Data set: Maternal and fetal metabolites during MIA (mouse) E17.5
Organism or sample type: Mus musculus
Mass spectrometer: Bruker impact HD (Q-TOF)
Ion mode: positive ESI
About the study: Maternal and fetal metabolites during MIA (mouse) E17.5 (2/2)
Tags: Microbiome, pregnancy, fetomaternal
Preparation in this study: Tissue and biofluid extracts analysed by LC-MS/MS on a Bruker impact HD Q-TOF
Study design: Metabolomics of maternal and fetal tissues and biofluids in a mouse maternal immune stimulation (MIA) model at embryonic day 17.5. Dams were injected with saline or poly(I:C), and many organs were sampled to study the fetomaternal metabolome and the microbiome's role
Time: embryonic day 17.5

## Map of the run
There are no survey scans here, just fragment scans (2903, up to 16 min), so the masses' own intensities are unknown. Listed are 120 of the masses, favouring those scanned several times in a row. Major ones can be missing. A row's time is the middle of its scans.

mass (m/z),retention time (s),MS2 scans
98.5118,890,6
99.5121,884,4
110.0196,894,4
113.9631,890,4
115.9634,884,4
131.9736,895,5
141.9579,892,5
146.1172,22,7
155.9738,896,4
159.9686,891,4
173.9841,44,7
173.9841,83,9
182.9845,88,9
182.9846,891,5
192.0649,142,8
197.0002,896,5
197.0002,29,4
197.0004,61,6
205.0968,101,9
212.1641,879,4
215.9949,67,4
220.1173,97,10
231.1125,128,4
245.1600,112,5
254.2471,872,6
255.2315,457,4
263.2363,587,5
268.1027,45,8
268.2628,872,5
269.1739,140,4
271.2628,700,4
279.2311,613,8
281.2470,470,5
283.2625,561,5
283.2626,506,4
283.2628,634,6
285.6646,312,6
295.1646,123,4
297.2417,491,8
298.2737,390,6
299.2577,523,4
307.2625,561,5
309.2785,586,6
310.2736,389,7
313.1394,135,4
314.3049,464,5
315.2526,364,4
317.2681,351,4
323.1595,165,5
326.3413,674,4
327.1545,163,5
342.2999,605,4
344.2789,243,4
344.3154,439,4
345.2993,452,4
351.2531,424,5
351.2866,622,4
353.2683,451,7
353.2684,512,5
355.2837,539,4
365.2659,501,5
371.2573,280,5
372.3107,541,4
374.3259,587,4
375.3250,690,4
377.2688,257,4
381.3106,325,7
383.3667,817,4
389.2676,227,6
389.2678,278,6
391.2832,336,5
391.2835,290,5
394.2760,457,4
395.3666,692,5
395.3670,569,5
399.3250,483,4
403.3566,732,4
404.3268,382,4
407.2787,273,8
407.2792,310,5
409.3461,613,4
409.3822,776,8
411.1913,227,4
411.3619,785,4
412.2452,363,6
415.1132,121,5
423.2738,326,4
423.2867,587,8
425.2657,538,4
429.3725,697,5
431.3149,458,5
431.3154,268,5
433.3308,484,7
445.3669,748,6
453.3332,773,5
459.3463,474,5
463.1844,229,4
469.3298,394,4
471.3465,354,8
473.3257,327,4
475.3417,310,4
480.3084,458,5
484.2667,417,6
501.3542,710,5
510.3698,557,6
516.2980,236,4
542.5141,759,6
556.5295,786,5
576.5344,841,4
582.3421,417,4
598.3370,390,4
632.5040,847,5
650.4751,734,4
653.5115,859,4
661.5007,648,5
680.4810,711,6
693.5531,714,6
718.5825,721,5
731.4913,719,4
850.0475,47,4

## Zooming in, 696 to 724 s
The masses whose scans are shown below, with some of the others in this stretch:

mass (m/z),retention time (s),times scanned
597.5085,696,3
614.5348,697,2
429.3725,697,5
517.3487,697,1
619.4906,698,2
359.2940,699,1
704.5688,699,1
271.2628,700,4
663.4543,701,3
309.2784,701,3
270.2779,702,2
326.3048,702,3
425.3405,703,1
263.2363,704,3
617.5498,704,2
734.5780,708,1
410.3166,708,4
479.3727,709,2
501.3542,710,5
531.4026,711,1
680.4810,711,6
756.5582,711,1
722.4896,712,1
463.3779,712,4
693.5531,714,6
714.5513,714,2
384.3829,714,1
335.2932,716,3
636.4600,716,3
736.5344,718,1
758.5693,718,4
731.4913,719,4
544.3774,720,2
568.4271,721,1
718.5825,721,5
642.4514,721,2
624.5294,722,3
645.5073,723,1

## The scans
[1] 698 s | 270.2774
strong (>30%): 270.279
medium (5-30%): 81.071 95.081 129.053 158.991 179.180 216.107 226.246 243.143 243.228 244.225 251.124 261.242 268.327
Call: Best ion formula, uncertain: C17H36NO+. This scan alone may not settle the call.

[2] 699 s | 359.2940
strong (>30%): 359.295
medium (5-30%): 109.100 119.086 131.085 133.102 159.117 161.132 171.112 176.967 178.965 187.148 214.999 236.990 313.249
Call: Small ions: 161.132 C12H17+, 159.117 C12H15+, 131.085 C10H11+, 119.086 C9H11+, 109.100 C8H13+.

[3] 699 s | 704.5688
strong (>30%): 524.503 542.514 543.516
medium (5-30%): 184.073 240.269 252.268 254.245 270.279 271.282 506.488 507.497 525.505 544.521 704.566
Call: Likely formula C39H77NO9 ([M+H]+, ion C39H78NO9+). Likely class: Sphingolipids.
Peaks:
- m/z 704.566 C39H78NO9+ precursor
- m/z 542.514 C33H68NO4+ (loss of C6H10O5)
- m/z 524.503 C33H66NO3+ (loss of C6H12O6)
- m/z 270.279 C17H36NO+
- m/z 252.268 C17H34N+
- m/z 240.269 C16H34N+

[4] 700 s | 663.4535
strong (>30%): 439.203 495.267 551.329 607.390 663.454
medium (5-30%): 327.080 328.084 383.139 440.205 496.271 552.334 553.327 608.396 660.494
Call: Putatively Tris(2,4-di-tert-butylphenyl)phosphate (C42H63O4P, [M+H]+): CC(C)(C)c1ccc(OP(=O)(Oc2ccc(C(C)(C)C)cc2C(C)(C)C)Oc2ccc(C(C)(C)C)cc2C(C)(C)C)c(C(C)(C)C)c1. Compound class: Organic acids and derivatives > Organic phosphoric acids and derivatives.
Peaks:
- m/z 663.454 C42H64O4P+ precursor
- m/z 608.396 C38H57O4P+•
- m/z 607.390 C38H56O4P+ (loss of C4H8)
- m/z 552.334 C34H49O4P+•
- m/z 551.329 C34H48O4P+ (loss of C8H16)
- m/z 439.203 C26H32O4P+
- m/z 383.139 C22H24O4P+

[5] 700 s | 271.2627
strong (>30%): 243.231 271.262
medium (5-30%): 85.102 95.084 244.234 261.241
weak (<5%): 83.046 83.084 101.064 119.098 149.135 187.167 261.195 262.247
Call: Best ion formula, uncertain: C17H35O2+. This scan alone may not settle the call.
Candidates for C17H34O2 [M+H]+, with the chance of each:
- Ethyl pentadecanoate, CCCCCCCCCCCCCCC(=O)OCC 0.22
- Methyl hexadecanoate, CCCCCCCCCCCCCCCC(=O)OC 0.03
- something else 0.75
Peaks:
- m/z 271.262 C17H35O2+ precursor
- m/z 243.231 C15H31O2+ (loss of C2H4)
- m/z 95.084 C7H11+
- m/z 85.102 C6H13+ (loss of C11H22O2)
- m/z 83.084 C6H11+ (loss of C11H24O2)

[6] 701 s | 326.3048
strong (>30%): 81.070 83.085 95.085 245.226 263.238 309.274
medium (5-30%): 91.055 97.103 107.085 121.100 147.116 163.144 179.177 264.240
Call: Best ion formula, uncertain: C20H40NO2+. This ion alone may not settle the call.

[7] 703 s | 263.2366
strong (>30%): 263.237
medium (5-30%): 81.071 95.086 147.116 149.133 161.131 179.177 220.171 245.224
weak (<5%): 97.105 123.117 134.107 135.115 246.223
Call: The ion is C18H31O+.

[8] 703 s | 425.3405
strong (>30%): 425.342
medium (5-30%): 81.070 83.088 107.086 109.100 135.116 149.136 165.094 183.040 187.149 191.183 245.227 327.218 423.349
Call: Best ion formula, uncertain: C29H45O2+.

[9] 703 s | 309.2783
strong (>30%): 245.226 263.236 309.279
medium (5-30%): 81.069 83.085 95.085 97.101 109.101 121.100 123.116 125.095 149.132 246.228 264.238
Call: FA 18:2 ethyl ester, C20H36O2, [M+H]+ (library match). (fatty acid ester).
Peaks:
- m/z 309.279 C20H37O2+ precursor
- m/z 263.236 C18H31O+ (loss of C2H6O)
- m/z 245.226 C18H29+
- m/z 149.132 C11H17+ (loss of C9H20O2)
- m/z 125.095 C8H13O+ (loss of C12H24O)
- m/z 123.116 C9H15+ (loss of C11H22O2)
- m/z 121.100 C9H13+ (loss of C11H24O2)
- m/z 109.101 C8H13+
- m/z 97.101 C7H13+
- m/z 95.085 C7H11+
- m/z 83.085 C6H11+
- m/z 81.069 C6H9+

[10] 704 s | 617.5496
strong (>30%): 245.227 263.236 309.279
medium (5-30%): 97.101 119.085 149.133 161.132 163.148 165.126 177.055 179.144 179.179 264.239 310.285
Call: Comes out with scan 9, and the two masses fit one molecule, C20H36O2, as [M+H]+ there and [2M+H]+ here. That would make the ion C40H73O4+.

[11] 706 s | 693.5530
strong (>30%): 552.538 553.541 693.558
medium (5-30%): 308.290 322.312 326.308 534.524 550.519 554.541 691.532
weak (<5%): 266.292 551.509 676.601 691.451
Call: A weak lead: PE-Cer 35:0;O3, C37H77N2O7P, [M+H]+.
Peaks:
- m/z 693.558 C37H78N2O7P+ precursor
- m/z 550.519 C35H68NO3+
- m/z 534.524 C35H68NO2+

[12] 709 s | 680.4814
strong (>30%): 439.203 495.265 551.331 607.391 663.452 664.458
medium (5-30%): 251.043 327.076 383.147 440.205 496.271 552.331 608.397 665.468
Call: [M+NH4]+ of C42H63O4P, probably Tris(2,4-di-tert-butylphenyl)phosphate, CC(C)(C)c1ccc(OP(=O)(Oc2ccc(C(C)(C)C)cc2C(C)(C)C)Oc2ccc(C(C)(C)C)cc2C(C)(C)C)c(C(C)(C)C)c1. Likely class: Organic phosphoric acids and derivatives.
Candidates for C42H63O4P [M+NH4]+, with the chance of each:
- Tris(2,4-di-tert-butylphenyl)phosphate, CC(C)(C)c1ccc(OP(=O)(Oc2ccc(C(C)(C)C)cc2C(C)(C)C)Oc2ccc(C(C)(C)C)cc2C(C)(C)C)c(C(C)(C)C)c1 0.82
- something else 0.18
Peaks:
- m/z 664.458 C42H65O4P+•
- m/z 663.452 C42H64O4P+ (loss of NH3)
- m/z 607.391 C38H56O4P+ (loss of C4H11N)
- m/z 495.265 C30H40O4P+ (loss of C12H27N)
- m/z 439.203 C26H32O4P+
- m/z 327.076 C18H16O4P+

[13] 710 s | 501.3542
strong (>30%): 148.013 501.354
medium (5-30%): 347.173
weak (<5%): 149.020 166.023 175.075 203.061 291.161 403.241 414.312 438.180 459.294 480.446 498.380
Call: Likely formula C29H50O5 ([M+Na]+, ion C29H50NaO5+). This ion alone may not settle the call.
Peaks:
- m/z 501.354 C29H50NaO5+ precursor
- m/z 175.075 C11H11O2+
- m/z 149.020 C6H6NaO3+
- m/z 148.013 C6H5NaO3+•

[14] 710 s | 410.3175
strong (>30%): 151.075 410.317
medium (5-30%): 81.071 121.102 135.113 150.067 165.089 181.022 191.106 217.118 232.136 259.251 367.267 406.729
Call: Ranked ion formulas (unconfirmed): C24H45NO2P+ 0.16. Small ions: 151.075 C9H11O2+.

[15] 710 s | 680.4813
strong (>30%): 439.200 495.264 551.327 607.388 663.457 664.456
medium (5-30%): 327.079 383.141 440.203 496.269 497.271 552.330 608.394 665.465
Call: The ion is C42H67NO4P+. Likely class: Organic phosphoric acids and derivatives.
Peaks:
- m/z 664.456 C42H65O4P+•
- m/z 607.388 C38H56O4P+ (loss of C4H11N)
- m/z 551.327 C34H48O4P+ (loss of C8H19N)
- m/z 495.264 C30H40O4P+ (loss of C12H27N)
- m/z 439.200 C26H32O4P+

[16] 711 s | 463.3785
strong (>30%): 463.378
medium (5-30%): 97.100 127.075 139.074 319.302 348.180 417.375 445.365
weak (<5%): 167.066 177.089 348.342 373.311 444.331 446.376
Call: Best ion formula, uncertain: C29H51O4+.

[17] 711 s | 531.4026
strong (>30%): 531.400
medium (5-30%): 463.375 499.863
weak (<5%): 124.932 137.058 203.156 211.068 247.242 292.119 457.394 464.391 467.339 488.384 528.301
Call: Best ion formula, uncertain: C33H55O5+.

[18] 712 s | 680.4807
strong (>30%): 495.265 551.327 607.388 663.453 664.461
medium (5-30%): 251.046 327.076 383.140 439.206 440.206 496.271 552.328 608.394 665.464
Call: [M+NH4]+ of C42H63O4P, probably Tris(2,4-di-tert-butylphenyl)phosphate, CC(C)(C)c1ccc(OP(=O)(Oc2ccc(C(C)(C)C)cc2C(C)(C)C)Oc2ccc(C(C)(C)C)cc2C(C)(C)C)c(C(C)(C)C)c1. Likely class: Organic phosphoric acids and derivatives.
Candidates for C42H63O4P [M+NH4]+, with the chance of each:
- Tris(2,4-di-tert-butylphenyl)phosphate, CC(C)(C)c1ccc(OP(=O)(Oc2ccc(C(C)(C)C)cc2C(C)(C)C)Oc2ccc(C(C)(C)C)cc2C(C)(C)C)c(C(C)(C)C)c1 0.83
- something else 0.17
Peaks:
- m/z 664.461 C42H65O4P+•
- m/z 663.453 C42H64O4P+ (loss of NH3)
- m/z 608.394 C38H57O4P+•
- m/z 607.388 C38H56O4P+ (loss of C4H11N)
- m/z 551.327 C34H48O4P+ (loss of C8H19N)
- m/z 495.265 C30H40O4P+ (loss of C12H27N)
- m/z 383.140 C22H24O4P+
- m/z 327.076 C18H16O4P+
- m/z 251.046 C12H12O4P+

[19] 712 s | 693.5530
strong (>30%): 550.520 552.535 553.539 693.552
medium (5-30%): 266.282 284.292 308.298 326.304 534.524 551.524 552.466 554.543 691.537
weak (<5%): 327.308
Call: A weak lead: PE-Cer 35:0;O3, C37H77N2O7P, [M+H]+.
Peaks:
- m/z 693.552 C37H78N2O7P+ precursor
- m/z 552.535 C35H70NO3+ (loss of C2H8NO4P)
- m/z 534.524 C35H68NO2+
- m/z 326.304 C20H40NO2+
- m/z 266.282 C18H36N+

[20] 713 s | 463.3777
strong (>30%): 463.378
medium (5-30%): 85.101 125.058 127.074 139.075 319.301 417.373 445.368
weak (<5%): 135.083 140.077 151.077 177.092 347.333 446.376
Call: Best ion formula, uncertain: C29H51O4+.
Candidates for C29H50O4 [M+H]+, with the chance of each:
- Alpha-Tocospiro A, CC(=O)C1(O)C(C)=C(C)C(=O)C12CCC(C)(CCCC(C)CCCC(C)CCCC(C)C)O2 0.14
- CC1=C2CCC(C)(CCCC(C)CCCC(C)CCCC(C)C)OC23OC3(C)C(C)(O)C1=O 0.08
- CC(=O)C12OC(C)(CCCC(C)CCCC(C)CCCC(C)C)CCC1(O)C(=O)C(C)=C2C 0.06
- something else 0.72
Peaks:
- m/z 463.378 C29H51O4+ precursor
- m/z 445.368 C29H49O3+ (loss of H2O)
- m/z 139.075 C8H11O2+
- m/z 85.101 C6H13+

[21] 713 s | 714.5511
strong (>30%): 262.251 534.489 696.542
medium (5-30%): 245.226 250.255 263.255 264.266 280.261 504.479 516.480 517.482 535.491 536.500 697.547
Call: A weak lead: HexCer 34:2;O3, C40H75NO9, [M+H]+.
Peaks:
- m/z 697.547 C40H75NO8+•
- m/z 536.500 C34H66NO3+ (loss of C6H10O6)
- m/z 534.489 C34H64NO3+ (loss of C6H12O6)
- m/z 262.251 C18H32N+
- m/z 245.226 C18H29+

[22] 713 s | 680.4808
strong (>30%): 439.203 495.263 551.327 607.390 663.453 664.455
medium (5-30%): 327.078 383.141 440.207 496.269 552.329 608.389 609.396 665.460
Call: Likely Tris(2,4-di-tert-butylphenyl)phosphate, CC(C)(C)c1ccc(OP(=O)(Oc2ccc(C(C)(C)C)cc2C(C)(C)C)Oc2ccc(C(C)(C)C)cc2C(C)(C)C)c(C(C)(C)C)c1 or a close isomer (C42H63O4P, [M+NH4]+). Likely class: Organic phosphoric acids and derivatives.
Candidates for C42H63O4P [M+NH4]+, with the chance of each:
- Tris(2,4-di-tert-butylphenyl)phosphate, CC(C)(C)c1ccc(OP(=O)(Oc2ccc(C(C)(C)C)cc2C(C)(C)C)Oc2ccc(C(C)(C)C)cc2C(C)(C)C)c(C(C)(C)C)c1 0.36
- something else 0.64
Peaks:
- m/z 663.453 C42H64O4P+ (loss of NH3)
- m/z 607.390 C38H56O4P+ (loss of C4H11N)
- m/z 551.327 C34H48O4P+ (loss of C8H19N)
- m/z 495.263 C30H40O4P+ (loss of C12H27N)
- m/z 439.203 C26H32O4P+
- m/z 383.141 C22H24O4P+

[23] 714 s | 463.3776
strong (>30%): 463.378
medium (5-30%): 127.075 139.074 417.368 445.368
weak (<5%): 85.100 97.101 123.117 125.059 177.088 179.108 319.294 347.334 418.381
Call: Best ion formula, uncertain: C29H51O4+. This scan alone may not settle the call.
Candidates for C29H50O4 [M+H]+, with the chance of each:
- Alpha-Tocospiro A, CC(=O)C1(O)C(C)=C(C)C(=O)C12CCC(C)(CCCC(C)CCCC(C)CCCC(C)C)O2 0.11
- CC1=C2CCC(C)(CCCC(C)CCCC(C)CCCC(C)C)OC23OC3(C)C(C)(O)C1=O 0.06
- CC(=O)C12OC(C)(CCCC(C)CCCC(C)CCCC(C)C)CCC1(O)C(=O)C(C)=C2C 0.05
- something else 0.78
Peaks:
- m/z 463.378 C29H51O4+ precursor
- m/z 445.368 C29H49O3+ (loss of H2O)
- m/z 139.074 C8H11O2+
- m/z 127.075 C7H11O2+
- m/z 125.059 C7H9O2+
- m/z 97.101 C7H13+
- m/z 85.100 C6H13+

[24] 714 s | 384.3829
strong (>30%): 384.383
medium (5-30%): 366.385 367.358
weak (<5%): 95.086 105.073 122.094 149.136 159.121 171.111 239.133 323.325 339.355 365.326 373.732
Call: Best ion formula, uncertain: C24H50NO2+.

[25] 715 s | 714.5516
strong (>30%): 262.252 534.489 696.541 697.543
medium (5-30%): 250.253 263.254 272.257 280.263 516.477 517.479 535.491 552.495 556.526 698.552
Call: A weak lead: HexCer 34:2;O3, C40H75NO9, [M+H]+.
Peaks:
- m/z 696.541 C40H74NO8+ (loss of H2O)
- m/z 556.526 C34H70NO4+ (loss of C6H6O5)
- m/z 552.495 C34H66NO4+ (loss of C6H10O5)
- m/z 516.477 C34H62NO2+ (loss of C6H14O7)
- m/z 280.263 C18H34NO+
- m/z 272.257 C16H34NO2+
- m/z 262.252 C18H32N+
- m/z 250.253 C17H32N+

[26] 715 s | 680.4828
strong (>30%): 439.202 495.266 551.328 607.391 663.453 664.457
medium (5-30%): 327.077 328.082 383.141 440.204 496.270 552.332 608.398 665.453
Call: [M+NH4]+ of C42H63O4P, probably Tris(2,4-di-tert-butylphenyl)phosphate, CC(C)(C)c1ccc(OP(=O)(Oc2ccc(C(C)(C)C)cc2C(C)(C)C)Oc2ccc(C(C)(C)C)cc2C(C)(C)C)c(C(C)(C)C)c1. Likely class: Organic phosphoric acids and derivatives.
Candidates for C42H63O4P [M+NH4]+, with the chance of each:
- Tris(2,4-di-tert-butylphenyl)phosphate, CC(C)(C)c1ccc(OP(=O)(Oc2ccc(C(C)(C)C)cc2C(C)(C)C)Oc2ccc(C(C)(C)C)cc2C(C)(C)C)c(C(C)(C)C)c1 0.83
- something else 0.17
Peaks:
- m/z 664.457 C42H65O4P+•
- m/z 663.453 C42H64O4P+ (loss of NH3)
- m/z 608.398 C38H57O4P+•
- m/z 607.391 C38H56O4P+ (loss of C4H11N)
- m/z 551.328 C34H48O4P+ (loss of C8H19N)
- m/z 439.202 C26H32O4P+
- m/z 327.077 C18H16O4P+

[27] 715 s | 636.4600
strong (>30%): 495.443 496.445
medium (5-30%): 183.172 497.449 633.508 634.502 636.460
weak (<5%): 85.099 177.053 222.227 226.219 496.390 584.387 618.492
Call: The ion is C33H67NO8P+. This scan alone may not settle the call.

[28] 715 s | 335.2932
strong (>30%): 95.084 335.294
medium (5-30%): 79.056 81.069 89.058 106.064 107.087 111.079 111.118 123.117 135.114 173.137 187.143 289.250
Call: Best ion formula, uncertain: C22H39O2+. This scan alone may not settle the call.

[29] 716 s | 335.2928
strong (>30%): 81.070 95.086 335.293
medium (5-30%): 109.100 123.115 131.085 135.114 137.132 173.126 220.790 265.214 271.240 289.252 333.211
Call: A weak lead: FA 20:3 ethyl ester, C22H38O2, [M+H]+.
Peaks:
- m/z 335.293 C22H39O2+ precursor
- m/z 289.252 C20H33O+ (loss of C2H6O)
- m/z 271.240 C20H31+
- m/z 265.214 C17H29O2+ (loss of C5H10)
- m/z 137.132 C10H17+ (loss of C12H22O2)
- m/z 131.085 C10H11+
- m/z 123.115 C9H15+
- m/z 95.086 C7H11+
- m/z 81.070 C6H9+

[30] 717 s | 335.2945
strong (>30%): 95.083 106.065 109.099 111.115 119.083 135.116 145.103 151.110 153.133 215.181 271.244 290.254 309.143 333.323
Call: Small ions: 135.116 C10H15+, 106.065 C7H8N+.

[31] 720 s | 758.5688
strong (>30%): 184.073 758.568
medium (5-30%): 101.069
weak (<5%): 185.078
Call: Level 3: PC 34:2 | C42H80NO8P | [M+H]+.
Peaks:
- m/z 758.568 C42H81NO8P+ precursor
- m/z 184.073 C5H15NO4P+

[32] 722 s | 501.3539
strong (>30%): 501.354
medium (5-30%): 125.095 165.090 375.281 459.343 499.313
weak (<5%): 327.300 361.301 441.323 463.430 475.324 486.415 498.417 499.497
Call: Neutral losses: C2H2O to 459.343.

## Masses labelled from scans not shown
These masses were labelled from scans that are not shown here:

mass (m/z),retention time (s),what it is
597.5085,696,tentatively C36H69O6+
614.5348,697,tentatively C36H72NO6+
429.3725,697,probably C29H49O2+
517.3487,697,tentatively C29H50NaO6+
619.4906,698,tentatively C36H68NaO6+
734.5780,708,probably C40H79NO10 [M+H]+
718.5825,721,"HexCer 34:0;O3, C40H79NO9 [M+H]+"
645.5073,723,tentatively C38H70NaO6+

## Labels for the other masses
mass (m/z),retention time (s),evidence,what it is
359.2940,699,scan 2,unknown
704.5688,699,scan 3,probably C39H77NO9 [M+H]+
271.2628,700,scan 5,tentatively C17H35O2+
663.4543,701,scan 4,"putatively Tris(2,4-di-tert-butylphenyl)phosphate, C42H63O4P [M+H]+, usually a lab contaminant"
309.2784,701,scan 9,"putatively FA 18:2 ethyl ester, C20H36O2 [M+H]+"
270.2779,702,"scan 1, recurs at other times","tentatively C17H36NO+ (perhaps background, or a peak's tail)"
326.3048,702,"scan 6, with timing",probably [M+NH4]+ of the molecule that gives 309.2784 (putatively FA 18:2 ethyl ester)
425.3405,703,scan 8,tentatively C29H45O2+
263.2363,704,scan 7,probably C18H31O+
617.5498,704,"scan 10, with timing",probably [2M+H]+ of the molecule that gives 309.2784 (putatively FA 18:2 ethyl ester)
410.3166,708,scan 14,unknown
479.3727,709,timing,probably [M+H]+ of the molecule that gives 501.3542 (C29H50O5)
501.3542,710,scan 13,probably C29H50O5 [M+Na]+
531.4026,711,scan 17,tentatively C33H55O5+
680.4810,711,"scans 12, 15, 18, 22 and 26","likely Tris(2,4-di-tert-butylphenyl)phosphate, C42H63O4P [M+NH4]+, usually a lab contaminant"
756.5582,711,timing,probably [M+Na]+ of the molecule that gives 734.5780 (C40H79NO10)
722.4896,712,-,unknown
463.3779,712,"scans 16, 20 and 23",tentatively C29H51O4+
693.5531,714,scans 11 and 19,"tentatively PE-Cer 35:0;O3, C37H77N2O7P [M+H]+"
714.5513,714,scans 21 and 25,"tentatively HexCer 34:2;O3, C40H75NO9 [M+H]+"
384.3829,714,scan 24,tentatively C24H50NO2+
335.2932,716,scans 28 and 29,"tentatively FA 20:3 ethyl ester, C22H38O2 [M+H]+"
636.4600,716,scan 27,probably C33H67NO8P+
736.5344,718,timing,probably [M+Na]+ of the molecule that gives 714.5513 (tentatively HexCer 34:2;O3)
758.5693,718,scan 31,"PC 34:2, C42H80NO8P [M+H]+"
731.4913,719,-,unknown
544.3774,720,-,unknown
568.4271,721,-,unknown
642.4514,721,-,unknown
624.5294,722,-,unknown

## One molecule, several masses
- At 701 s, 3 masses probably come from one molecule, putatively FA 18:2 ethyl ester (C20H36O2): 309.2784 [M+H]+, 326.3048 [M+NH4]+ and 617.5498 [2M+H]+.
- At 708 s, 2 masses probably come from one molecule, C40H79NO10: 734.5780 [M+H]+ and 756.5582 [M+Na]+.
- At 710 s, 2 masses probably come from one molecule, C29H50O5: 501.3542 [M+Na]+ and 479.3727 [M+H]+.
- At 714 s, 2 masses probably come from one molecule, tentatively HexCer 34:2;O3 (C40H75NO9): 714.5513 [M+H]+ and 736.5344 [M+Na]+.